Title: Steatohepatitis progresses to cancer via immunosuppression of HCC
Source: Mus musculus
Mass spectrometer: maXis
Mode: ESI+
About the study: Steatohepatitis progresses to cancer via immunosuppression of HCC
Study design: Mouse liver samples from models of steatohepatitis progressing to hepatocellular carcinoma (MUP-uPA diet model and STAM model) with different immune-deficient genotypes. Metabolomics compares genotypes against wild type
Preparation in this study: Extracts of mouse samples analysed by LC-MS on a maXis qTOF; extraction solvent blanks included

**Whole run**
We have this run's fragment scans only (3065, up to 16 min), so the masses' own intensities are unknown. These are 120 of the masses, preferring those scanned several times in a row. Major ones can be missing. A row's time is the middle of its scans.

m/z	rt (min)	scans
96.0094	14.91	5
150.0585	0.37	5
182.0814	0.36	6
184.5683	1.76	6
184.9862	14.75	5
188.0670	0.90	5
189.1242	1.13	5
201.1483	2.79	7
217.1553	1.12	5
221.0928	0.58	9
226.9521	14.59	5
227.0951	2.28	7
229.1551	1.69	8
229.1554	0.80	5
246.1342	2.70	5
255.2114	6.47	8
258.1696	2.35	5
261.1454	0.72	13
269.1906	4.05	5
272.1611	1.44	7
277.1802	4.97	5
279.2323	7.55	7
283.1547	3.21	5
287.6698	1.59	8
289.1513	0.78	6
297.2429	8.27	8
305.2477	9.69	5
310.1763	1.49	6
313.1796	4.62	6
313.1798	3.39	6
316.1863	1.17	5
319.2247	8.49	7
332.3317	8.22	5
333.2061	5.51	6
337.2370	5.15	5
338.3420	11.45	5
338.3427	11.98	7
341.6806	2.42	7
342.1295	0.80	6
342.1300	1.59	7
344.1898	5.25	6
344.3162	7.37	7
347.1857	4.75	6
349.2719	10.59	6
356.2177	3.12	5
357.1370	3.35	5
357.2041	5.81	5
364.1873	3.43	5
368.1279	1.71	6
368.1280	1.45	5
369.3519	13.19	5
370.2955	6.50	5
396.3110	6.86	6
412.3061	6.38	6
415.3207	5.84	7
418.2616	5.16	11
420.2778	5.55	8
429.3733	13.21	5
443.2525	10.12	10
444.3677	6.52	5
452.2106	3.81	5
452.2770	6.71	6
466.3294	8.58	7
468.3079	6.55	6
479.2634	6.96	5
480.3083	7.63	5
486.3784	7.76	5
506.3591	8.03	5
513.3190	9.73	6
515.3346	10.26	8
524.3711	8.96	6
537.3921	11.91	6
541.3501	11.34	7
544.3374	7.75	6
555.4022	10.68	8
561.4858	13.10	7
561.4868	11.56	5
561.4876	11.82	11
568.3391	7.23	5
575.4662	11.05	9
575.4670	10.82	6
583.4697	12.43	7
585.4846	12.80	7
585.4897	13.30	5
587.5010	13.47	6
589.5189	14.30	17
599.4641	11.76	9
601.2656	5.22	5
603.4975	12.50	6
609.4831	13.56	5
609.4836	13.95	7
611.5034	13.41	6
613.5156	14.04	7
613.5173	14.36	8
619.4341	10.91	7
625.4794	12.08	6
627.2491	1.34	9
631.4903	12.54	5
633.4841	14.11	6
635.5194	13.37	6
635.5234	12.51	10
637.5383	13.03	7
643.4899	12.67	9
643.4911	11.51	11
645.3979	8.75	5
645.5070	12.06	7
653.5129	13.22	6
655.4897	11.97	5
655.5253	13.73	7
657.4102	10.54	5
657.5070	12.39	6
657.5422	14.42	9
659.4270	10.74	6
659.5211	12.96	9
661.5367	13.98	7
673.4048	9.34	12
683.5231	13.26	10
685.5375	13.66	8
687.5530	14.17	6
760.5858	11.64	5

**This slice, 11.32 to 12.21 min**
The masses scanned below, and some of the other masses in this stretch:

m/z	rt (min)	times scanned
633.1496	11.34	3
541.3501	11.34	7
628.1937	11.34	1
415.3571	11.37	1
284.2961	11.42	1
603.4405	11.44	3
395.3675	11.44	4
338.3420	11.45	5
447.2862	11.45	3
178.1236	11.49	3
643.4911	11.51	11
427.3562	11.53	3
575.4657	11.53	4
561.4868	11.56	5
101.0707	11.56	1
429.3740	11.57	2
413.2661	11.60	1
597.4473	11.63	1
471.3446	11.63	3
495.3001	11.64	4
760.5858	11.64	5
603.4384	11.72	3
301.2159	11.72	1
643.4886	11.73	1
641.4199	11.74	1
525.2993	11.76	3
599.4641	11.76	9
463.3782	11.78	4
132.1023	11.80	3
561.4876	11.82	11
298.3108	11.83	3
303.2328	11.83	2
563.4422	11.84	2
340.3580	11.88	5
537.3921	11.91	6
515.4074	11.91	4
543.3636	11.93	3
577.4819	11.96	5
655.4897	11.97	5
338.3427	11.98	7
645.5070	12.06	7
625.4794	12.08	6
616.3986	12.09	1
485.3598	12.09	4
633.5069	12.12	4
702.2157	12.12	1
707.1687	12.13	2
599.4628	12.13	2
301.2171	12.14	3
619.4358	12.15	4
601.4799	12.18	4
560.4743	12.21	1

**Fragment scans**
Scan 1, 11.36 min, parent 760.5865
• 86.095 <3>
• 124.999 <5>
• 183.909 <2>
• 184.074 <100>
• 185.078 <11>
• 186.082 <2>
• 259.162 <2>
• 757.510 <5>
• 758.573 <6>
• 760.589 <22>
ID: Lipid: PC 34:1 (C42H82NO8P, [M+H]+).
Peaks:
- 124.999 C2H6O4P+
- 184.074 C5H15NO4P+
- 760.589 C42H83NO8P+ precursor

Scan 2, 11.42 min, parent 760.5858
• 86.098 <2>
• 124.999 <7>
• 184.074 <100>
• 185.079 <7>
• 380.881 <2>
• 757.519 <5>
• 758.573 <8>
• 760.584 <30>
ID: PC 34:1, C42H82NO8P, [M+H]+; phosphatidylcholine by its class-specific fragments.
Peaks:
- 124.999 C2H6O4P+
- 184.074 C5H15NO4P+
- 760.584 C42H83NO8P+ precursor

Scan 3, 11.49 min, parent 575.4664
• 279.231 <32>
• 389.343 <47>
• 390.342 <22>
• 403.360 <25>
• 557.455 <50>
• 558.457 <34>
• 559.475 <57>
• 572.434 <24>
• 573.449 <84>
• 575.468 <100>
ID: Tentative composition C36H63O5+.

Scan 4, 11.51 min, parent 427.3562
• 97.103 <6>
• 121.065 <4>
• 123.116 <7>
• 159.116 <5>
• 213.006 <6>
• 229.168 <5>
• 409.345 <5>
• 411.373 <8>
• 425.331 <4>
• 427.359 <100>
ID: Tentative composition C29H47O2+.

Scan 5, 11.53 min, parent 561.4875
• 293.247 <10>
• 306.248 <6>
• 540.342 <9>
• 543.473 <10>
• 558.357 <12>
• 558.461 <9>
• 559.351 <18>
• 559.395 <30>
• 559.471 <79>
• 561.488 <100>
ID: Tentative composition C36H65O4+.

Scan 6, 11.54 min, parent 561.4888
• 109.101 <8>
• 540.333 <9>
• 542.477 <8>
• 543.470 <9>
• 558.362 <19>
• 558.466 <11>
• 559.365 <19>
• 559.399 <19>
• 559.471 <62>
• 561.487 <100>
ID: Tentative composition C36H65O4+.

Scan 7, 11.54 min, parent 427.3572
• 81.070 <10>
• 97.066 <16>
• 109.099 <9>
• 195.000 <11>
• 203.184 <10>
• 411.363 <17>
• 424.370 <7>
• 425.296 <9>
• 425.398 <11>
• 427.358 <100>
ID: Ion formula C29H47O2+; adduct and structure open.

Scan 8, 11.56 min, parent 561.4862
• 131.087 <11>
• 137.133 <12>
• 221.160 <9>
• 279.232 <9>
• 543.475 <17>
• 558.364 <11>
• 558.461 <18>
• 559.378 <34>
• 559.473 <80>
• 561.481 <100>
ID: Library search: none. Formula: undetermined. Losses from the precursor: H2O to 543.475. Low-mass fragments fit 137.133 C10H17+.

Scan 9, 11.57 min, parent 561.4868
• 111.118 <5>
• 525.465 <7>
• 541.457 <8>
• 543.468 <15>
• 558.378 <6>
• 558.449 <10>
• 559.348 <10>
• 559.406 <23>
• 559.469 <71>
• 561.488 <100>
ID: Tentative composition C36H65O4+. This scan alone may not settle the call.

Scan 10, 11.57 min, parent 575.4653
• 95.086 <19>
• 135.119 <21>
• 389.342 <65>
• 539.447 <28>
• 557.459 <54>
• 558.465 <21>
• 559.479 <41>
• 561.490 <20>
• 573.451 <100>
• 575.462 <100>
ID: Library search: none. Ranked ion formulas (unconfirmed): C36H63O5+ 0.95. Top candidate: [M+H]+ of C36H62O5. Assuming C36H63O5+: fragment formulas: 557.459 C36H61O4+, 539.447 C36H59O3+, 389.342 C26H45O2+, 95.086 C7H11+.

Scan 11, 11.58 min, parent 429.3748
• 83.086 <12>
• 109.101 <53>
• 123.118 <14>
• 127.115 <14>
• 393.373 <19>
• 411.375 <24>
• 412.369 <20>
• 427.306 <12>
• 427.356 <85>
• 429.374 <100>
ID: Ion formula C29H49O2+; adduct and structure open. This scan alone may not settle the call.

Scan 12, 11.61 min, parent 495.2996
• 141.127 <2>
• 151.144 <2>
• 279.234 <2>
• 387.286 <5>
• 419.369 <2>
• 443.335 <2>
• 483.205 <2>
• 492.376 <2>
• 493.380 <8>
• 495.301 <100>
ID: Ion formula C29H45NaO3P+; adduct and structure open. This ion alone may not settle the call.

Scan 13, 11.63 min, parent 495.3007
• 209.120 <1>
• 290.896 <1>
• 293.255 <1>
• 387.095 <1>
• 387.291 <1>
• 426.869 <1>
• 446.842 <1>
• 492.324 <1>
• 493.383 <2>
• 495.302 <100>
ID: Tentative composition C29H45NaO3P+. This ion alone may not settle the call.

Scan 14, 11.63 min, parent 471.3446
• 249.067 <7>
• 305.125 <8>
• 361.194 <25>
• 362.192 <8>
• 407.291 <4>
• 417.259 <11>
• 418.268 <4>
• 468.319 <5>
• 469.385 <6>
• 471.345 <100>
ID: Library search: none. Formula: undetermined.

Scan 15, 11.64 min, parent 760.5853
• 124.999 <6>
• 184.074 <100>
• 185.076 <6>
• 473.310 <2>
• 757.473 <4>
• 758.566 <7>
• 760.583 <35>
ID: [M+H]+ of PC 34:1, C42H82NO8P (rule-based lipid annotation).
Peaks:
- 124.999 C2H6O4P+
- 184.074 C5H15NO4P+
- 760.583 C42H83NO8P+ precursor

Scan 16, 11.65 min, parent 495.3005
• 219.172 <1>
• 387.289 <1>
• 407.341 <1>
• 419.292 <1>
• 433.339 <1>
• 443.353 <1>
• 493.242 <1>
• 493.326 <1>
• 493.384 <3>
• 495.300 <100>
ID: Ion formula C29H45NaO3P+; adduct and structure open. This ion alone may not settle the call.

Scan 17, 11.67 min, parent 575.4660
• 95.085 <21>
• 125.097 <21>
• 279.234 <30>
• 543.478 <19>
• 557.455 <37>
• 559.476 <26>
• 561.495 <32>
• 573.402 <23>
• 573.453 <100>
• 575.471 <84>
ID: Tentative composition C36H63O5+.

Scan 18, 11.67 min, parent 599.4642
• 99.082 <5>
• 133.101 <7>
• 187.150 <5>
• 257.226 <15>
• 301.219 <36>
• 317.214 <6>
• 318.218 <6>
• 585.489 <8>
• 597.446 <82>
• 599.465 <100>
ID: Tentative composition C36H64NaO5+. This ion alone may not settle the call.

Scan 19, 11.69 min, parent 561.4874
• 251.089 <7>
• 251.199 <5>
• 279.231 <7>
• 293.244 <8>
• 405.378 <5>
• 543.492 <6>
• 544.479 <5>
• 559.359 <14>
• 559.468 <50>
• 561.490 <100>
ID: Tentative composition C36H65O4+. This scan alone may not settle the call.

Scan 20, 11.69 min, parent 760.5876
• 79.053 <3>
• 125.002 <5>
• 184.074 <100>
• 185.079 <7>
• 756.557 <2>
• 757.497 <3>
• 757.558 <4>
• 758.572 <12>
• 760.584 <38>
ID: Fragments are those of a phosphatidylcholine. Mass fits PC 34:1, C42H82NO8P, as [M+H]+.
Peaks:
- 184.074 C5H15NO4P+
- 760.584 C42H83NO8P+ precursor

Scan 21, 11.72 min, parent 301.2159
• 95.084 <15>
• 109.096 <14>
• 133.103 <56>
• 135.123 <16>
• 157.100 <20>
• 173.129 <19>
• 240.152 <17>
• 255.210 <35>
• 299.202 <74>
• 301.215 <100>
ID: Tentative composition C20H29O2+.

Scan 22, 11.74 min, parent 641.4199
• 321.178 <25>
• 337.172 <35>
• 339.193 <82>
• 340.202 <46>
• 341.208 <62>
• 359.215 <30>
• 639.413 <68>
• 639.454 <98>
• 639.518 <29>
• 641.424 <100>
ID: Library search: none. Formula: undetermined.

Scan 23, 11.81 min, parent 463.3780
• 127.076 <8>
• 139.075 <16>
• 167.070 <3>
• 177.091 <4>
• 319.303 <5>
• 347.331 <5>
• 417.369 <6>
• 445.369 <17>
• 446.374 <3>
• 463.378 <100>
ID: Ion formula C29H51O4+; adduct and structure open. (p = 0.99).
Peaks:
- 127.076 C7H11O2+
- 139.075 C8H11O2+
- 167.070 C9H11O3+
- 177.091 C11H13O2+
- 347.331 C24H43O+
- 445.369 C29H49O3+
- 463.378 C29H51O4+ precursor

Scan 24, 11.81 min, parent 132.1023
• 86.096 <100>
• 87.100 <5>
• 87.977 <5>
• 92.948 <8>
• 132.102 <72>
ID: Likely formula C6H13NO2 ([M+H]+, ion C6H14NO2+). (p = 0.93). Class: Carboxylic acids and derivatives.
Peaks:
- 86.096 C5H12N+
- 132.102 C6H14NO2+ precursor
Chance of each structure for C6H13NO2 [M+H]+:
- Leucine, CC(C)CC(N)C(=O)O 0.34
- not listed 0.66

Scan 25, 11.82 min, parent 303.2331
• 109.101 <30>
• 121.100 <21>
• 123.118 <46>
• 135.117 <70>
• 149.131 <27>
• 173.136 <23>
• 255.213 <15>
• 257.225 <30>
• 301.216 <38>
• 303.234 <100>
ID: Ion formula C20H31O2+; adduct and structure open.

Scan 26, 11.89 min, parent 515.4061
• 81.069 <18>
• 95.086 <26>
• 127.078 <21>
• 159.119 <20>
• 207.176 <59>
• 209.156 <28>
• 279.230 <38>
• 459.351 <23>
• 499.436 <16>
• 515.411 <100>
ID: Tentative composition C33H55O4+. This scan alone may not settle the call.

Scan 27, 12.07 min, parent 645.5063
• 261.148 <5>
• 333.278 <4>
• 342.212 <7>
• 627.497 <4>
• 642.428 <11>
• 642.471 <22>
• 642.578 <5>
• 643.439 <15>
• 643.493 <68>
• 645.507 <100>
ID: Tentative composition C40H69O6+. This scan alone may not settle the call.

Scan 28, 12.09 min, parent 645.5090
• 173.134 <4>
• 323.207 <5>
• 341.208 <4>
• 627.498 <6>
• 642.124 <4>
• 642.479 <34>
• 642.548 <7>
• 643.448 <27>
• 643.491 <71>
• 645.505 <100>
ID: Tentative composition C40H69O6+. This scan alone may not settle the call.

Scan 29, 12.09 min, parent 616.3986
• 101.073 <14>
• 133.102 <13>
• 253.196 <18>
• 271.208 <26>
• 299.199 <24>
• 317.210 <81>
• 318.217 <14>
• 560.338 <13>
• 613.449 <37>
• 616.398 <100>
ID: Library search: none. Formula: undetermined. Losses from the precursor: C4H8 to 560.338. Low-mass fragments fit 133.102 C10H13+.

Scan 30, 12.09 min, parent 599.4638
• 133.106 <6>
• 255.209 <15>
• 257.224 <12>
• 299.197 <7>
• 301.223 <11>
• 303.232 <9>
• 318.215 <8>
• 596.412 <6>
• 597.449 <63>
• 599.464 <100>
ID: Tentative composition C36H64NaO5+. This ion alone may not settle the call.

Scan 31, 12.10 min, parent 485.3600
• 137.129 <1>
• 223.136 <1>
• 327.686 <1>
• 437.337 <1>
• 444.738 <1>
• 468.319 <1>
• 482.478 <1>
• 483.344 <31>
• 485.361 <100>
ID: Tentative composition C29H50NaO4+.

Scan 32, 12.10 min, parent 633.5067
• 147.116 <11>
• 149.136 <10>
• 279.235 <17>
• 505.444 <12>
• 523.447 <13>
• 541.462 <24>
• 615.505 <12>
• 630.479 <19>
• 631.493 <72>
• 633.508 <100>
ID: Tentative composition C39H69O6+.

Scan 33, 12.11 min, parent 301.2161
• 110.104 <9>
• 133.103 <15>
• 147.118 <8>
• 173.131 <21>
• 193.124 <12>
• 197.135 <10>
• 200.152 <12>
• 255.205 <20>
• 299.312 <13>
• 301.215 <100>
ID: Tentative composition C20H29O2+.

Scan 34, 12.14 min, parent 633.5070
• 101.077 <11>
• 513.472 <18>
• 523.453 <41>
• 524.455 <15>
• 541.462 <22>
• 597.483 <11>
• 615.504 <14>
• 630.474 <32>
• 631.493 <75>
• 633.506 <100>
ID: Tentative composition C39H69O6+.

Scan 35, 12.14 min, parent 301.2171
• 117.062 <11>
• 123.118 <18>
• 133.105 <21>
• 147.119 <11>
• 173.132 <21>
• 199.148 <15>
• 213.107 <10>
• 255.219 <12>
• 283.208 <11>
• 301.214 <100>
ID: Tentative composition C20H29O2+.

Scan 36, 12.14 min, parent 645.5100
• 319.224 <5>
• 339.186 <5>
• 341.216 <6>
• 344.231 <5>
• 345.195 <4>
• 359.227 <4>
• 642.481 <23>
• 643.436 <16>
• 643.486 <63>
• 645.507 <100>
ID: Tentative composition C40H69O6+. This scan alone may not settle the call.

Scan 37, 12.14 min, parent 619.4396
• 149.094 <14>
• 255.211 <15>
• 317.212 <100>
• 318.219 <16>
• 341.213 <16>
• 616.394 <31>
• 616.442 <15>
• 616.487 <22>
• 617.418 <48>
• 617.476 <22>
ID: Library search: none. Formula: undetermined.

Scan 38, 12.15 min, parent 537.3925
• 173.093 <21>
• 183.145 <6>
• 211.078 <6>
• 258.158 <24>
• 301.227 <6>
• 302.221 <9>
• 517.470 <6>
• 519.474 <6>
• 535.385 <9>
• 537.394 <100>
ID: Tentative composition C33H54NaO4+. This ion alone may not settle the call.

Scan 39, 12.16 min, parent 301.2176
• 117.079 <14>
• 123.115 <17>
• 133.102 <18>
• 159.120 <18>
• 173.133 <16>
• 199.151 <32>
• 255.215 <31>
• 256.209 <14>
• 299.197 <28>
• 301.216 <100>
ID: Tentative composition C20H29O2+. This scan alone may not settle the call.

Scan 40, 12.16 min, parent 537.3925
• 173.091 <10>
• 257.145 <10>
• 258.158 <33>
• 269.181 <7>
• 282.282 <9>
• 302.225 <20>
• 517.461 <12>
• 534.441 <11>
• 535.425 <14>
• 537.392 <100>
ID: Tentative composition C33H54NaO4+. This ion alone may not settle the call.

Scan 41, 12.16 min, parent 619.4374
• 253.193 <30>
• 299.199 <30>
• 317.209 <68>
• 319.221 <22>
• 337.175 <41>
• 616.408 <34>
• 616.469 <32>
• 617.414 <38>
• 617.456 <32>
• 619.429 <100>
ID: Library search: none. Formula: undetermined.

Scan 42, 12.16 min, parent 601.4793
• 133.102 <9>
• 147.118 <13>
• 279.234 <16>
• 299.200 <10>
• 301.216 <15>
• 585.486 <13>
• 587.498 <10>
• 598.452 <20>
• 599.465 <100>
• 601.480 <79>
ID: Tentative composition C38H65O5+. This scan alone may not settle the call.

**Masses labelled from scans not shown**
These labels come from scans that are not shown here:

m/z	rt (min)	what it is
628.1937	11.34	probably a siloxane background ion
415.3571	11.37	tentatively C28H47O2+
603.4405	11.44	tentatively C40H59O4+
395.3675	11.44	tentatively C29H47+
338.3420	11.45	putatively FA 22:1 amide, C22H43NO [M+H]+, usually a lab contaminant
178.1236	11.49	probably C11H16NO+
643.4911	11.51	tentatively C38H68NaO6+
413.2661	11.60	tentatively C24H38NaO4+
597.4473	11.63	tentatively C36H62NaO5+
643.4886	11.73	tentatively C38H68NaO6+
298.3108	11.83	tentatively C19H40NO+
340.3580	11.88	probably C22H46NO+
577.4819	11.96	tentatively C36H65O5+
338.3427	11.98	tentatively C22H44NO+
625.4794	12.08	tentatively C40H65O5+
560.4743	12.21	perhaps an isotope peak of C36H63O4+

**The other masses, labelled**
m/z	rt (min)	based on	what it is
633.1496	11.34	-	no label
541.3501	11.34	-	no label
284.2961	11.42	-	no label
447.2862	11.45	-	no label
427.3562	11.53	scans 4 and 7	tentatively C29H47O2+
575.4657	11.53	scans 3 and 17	tentatively C36H63O5+
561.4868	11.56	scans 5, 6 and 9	tentatively C36H65O4+
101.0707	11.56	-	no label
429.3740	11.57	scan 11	probably C29H49O2+
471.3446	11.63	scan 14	no label
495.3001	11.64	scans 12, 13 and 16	probably C29H45NaO3P+
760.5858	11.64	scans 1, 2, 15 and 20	PC 34:1, C42H82NO8P [M+H]+
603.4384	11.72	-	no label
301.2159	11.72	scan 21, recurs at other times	tentatively C20H29O2+ (perhaps background, or a peak's tail)
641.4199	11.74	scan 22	no label
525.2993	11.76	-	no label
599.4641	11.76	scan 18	tentatively C36H64NaO5+
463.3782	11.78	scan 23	C29H51O4+
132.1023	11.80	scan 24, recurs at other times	probably C6H13NO2 [M+H]+ (perhaps background, or a peak's tail)
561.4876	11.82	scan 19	tentatively C36H65O4+
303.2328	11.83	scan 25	probably C20H31O2+
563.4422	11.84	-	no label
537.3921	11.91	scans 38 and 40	tentatively C33H54NaO4+
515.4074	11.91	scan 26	tentatively C33H55O4+
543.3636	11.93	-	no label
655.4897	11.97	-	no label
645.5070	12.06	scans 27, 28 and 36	tentatively C40H69O6+
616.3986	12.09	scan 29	no label
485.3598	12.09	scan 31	tentatively C29H50NaO4+
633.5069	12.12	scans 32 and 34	tentatively C39H69O6+
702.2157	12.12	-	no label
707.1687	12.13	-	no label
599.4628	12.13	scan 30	tentatively C36H64NaO5+
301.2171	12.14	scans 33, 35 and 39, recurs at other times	tentatively C20H29O2+ (perhaps background, or a peak's tail)
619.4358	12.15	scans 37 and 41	no label
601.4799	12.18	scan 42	tentatively C38H65O5+